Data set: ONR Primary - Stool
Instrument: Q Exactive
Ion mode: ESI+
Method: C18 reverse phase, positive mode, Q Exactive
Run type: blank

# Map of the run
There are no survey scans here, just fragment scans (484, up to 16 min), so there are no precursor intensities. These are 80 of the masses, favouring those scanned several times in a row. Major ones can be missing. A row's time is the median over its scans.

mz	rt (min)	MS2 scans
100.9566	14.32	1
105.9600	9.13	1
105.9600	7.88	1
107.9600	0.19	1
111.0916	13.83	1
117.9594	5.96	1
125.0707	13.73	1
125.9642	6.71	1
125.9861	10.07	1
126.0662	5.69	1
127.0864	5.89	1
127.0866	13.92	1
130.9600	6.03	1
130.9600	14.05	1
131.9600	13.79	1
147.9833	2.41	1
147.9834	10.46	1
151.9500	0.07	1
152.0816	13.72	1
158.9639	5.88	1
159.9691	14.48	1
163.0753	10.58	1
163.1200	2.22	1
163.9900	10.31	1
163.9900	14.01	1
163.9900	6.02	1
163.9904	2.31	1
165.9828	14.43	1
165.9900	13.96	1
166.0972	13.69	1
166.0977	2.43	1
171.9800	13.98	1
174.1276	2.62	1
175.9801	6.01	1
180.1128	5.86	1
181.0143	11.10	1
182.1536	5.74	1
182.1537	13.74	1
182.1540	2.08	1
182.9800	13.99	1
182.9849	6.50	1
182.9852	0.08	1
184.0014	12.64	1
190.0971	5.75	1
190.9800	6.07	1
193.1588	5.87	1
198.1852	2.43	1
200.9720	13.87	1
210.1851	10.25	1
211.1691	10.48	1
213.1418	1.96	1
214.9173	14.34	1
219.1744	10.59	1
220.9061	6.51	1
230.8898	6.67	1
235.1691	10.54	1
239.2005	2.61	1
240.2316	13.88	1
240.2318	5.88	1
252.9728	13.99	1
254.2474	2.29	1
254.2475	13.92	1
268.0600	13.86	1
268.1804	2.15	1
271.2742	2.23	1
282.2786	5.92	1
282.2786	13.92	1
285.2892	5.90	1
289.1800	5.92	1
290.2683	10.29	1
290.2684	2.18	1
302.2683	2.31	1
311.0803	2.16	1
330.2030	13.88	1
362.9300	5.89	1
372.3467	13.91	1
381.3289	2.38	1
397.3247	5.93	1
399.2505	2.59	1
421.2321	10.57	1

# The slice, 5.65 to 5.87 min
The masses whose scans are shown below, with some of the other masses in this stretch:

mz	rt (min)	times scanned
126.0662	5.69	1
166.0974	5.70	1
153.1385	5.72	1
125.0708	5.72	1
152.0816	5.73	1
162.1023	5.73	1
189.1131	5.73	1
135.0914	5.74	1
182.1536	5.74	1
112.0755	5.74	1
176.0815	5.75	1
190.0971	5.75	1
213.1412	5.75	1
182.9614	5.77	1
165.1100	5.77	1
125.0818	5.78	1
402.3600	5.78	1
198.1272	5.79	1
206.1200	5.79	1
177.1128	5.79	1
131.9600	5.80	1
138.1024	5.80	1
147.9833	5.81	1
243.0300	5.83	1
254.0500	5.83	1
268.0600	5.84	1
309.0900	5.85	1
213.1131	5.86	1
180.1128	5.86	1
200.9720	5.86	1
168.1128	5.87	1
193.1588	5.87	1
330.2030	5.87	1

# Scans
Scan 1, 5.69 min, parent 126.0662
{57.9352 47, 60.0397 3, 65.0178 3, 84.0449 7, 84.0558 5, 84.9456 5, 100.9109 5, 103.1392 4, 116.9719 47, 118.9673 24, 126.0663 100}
Tentative composition C5H8N3O+.

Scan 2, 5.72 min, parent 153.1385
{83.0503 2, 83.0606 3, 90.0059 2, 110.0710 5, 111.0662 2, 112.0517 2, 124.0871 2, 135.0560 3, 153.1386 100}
Tentative composition C9H17N2+.

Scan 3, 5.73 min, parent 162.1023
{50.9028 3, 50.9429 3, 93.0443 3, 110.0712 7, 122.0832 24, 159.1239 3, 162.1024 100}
Ion C9H12N3+, likely [M+H]+ of C9H11N3; structure open. (p = 0.87).
Peaks:
93.0443 = C5H5N2+ (C4H7N lost)
110.0712 = C5H8N3+ (C4H4 lost)
122.0832 = C7H10N2+•
162.1024 = C9H12N3+ (precursor)

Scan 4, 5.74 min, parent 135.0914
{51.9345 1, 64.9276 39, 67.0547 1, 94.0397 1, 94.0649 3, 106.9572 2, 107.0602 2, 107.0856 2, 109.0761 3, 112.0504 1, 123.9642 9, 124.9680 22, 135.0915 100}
Tentative composition C8H11N2+.

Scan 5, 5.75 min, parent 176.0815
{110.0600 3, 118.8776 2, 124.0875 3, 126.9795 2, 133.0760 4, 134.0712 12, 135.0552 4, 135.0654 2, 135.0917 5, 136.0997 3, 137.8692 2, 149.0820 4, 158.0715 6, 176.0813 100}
Tentative composition C9H10N3O+. (p = 0.82).
Peaks:
110.0600 = C6H8NO+ (C3H2N2 lost)
133.0760 = C8H9N2+ (HNCO lost)
134.0712 = C7H8N3+ (C2H2O lost)
135.0552 = C7H7N2O+ (C2H3N lost)
158.0715 = C9H8N3+ (H2O lost)
176.0813 = C9H10N3O+ (precursor)

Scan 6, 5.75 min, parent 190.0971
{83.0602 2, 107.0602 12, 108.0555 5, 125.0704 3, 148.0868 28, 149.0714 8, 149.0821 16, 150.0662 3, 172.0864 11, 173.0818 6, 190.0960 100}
The ion is C10H12N3O+. (p = 1.00).
Peaks:
83.0602 = C4H7N2+ (C6H5NO lost)
107.0602 = C6H7N2+ (C4H5NO lost)
108.0555 = C5H6N3+ (C5H6O lost)
125.0704 = C6H9N2O+ (C4H3N lost)
148.0868 = C8H10N3+ (C2H2O lost)
149.0714 = C8H9N2O+ (C2H3N lost)
150.0662 = C7H8N3O+ (C3H4 lost)
172.0864 = C10H10N3+ (H2O lost)
190.0960 = C10H12N3O+ (precursor)

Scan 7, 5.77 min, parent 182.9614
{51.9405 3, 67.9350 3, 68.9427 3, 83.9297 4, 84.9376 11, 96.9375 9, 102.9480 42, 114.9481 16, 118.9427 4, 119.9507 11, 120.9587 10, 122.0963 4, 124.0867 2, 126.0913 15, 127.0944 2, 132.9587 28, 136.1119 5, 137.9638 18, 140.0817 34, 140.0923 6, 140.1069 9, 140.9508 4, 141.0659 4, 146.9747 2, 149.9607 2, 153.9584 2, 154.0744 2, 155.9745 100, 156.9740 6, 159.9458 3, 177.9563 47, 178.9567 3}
Likely inorganic or metal-containing ion. (p = 0.80)

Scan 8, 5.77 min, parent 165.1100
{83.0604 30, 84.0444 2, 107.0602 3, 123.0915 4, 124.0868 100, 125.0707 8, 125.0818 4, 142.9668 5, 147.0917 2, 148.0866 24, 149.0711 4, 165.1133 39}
No formula scored well. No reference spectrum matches.

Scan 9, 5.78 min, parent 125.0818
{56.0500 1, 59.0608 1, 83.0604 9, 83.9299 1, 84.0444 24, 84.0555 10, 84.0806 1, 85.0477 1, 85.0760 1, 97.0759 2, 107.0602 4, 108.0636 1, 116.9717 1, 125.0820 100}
Tentative composition C5H9N4+.

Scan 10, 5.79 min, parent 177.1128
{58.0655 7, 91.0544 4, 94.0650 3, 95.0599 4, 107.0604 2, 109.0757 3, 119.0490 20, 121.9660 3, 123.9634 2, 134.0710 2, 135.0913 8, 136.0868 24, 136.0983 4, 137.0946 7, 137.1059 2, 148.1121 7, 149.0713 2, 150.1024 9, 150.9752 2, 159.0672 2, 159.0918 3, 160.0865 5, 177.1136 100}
The ion is C9H13N4+. (p = 0.93).
Peaks:
58.0655 = C3H8N+ (C6H5N3 lost)
91.0544 = C7H7+ (C2H6N4 lost)
94.0650 = C6H8N+ (C3H5N3 lost)
95.0599 = C5H7N2+ (C4H6N2 lost)
107.0604 = C6H7N2+ (C3H6N2 lost)
109.0757 = C6H9N2+ (C3H4N2 lost)
134.0710 = C7H8N3+ (C2H5N lost)
135.0913 = C8H11N2+ (CH2N2 lost)
136.0868 = C7H10N3+ (C2H3N lost)
137.0946 = C7H11N3+•
150.1024 = C8H12N3+ (HCN lost)
160.0865 = C9H10N3+ (NH3 lost)
177.1136 = C9H13N4+ (precursor)

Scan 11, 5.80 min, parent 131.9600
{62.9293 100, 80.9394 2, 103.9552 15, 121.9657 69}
Likely inorganic or metal-containing ion. (p = 0.80)

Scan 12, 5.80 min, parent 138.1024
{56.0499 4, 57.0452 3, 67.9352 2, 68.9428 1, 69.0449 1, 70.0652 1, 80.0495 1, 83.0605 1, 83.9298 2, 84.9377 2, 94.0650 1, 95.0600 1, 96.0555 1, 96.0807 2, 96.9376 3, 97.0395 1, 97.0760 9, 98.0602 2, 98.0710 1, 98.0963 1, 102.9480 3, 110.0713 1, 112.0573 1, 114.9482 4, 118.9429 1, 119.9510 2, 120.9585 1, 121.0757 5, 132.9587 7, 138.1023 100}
The ion is C7H12N3+. This scan alone may not settle the call. (p = 0.98).
Peaks:
56.0499 = C3H6N+ (C4H6N2 lost)
57.0452 = C2H5N2+ (C5H7N lost)
69.0449 = C3H5N2+ (C4H7N lost)
70.0652 = C4H8N+ (C3H4N2 lost)
80.0495 = C5H6N+ (C2H6N2 lost)
83.0605 = C4H7N2+ (C3H5N lost)
94.0650 = C6H8N+ (CH4N2 lost)
95.0600 = C5H7N2+ (C2H5N lost)
96.0555 = C4H6N3+ (C3H6 lost)
96.0807 = C6H10N+ (CH2N2 lost)
97.0760 = C5H9N2+ (C2H3N lost)
98.0710 = C4H8N3+ (C3H4 lost)
98.0963 = C6H12N+ (CN2 lost)
110.0713 = C5H8N3+ (C2H4 lost)
121.0757 = C7H9N2+ (NH3 lost)
138.1023 = C7H12N3+ (precursor)

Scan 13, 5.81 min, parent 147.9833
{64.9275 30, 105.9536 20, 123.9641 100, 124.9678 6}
Likely inorganic or metal-containing ion. (p = 0.80)

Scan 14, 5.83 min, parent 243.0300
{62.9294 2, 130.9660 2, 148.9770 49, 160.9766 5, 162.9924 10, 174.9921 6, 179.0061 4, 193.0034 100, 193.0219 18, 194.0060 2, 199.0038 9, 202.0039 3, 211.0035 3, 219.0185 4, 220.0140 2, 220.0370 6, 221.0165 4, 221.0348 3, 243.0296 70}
Likely metal adduct ion. (p = 0.58)

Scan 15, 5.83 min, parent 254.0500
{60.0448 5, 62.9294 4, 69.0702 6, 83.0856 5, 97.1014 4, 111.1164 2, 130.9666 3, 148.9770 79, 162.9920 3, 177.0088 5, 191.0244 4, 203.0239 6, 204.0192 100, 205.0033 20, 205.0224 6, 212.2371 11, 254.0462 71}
No formula scored well. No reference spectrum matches.

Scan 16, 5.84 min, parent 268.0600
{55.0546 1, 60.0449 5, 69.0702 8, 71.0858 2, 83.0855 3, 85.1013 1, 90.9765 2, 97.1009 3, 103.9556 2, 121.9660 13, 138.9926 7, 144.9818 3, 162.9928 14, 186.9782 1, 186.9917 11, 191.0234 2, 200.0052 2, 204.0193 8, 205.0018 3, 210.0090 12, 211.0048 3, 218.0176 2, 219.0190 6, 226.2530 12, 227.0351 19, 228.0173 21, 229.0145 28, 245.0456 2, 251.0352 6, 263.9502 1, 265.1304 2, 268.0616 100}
Probably not a sample metabolite as such: iron adduct ion, FeC9H16N4O2+. (p = 0.74)

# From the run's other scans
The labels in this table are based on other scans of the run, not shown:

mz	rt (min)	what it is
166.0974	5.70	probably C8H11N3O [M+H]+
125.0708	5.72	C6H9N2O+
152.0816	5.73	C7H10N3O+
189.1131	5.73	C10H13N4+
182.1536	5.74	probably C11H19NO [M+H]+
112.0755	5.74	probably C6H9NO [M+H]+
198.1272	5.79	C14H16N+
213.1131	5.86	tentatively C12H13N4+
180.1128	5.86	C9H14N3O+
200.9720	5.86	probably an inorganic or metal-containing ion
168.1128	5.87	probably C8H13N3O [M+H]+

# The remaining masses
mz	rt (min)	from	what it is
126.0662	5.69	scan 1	tentatively C5H8N3O+
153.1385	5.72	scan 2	tentatively C9H17N2+
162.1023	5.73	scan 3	probably C9H11N3 [M+H]+
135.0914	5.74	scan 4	tentatively C8H11N2+
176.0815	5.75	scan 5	tentatively C9H10N3O+
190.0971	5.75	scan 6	C10H12N3O+
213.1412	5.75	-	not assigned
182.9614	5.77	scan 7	probably an inorganic or metal-containing ion
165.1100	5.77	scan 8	not assigned
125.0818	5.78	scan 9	tentatively C5H9N4+
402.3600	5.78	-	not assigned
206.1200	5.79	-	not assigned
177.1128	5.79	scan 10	C9H13N4+
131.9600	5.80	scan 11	probably an inorganic or metal-containing ion
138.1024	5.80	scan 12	probably C7H12N3+
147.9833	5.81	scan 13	probably an inorganic or metal-containing ion
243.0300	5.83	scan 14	probably a metal adduct ion
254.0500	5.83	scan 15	not assigned
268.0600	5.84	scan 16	probably an iron adduct ion
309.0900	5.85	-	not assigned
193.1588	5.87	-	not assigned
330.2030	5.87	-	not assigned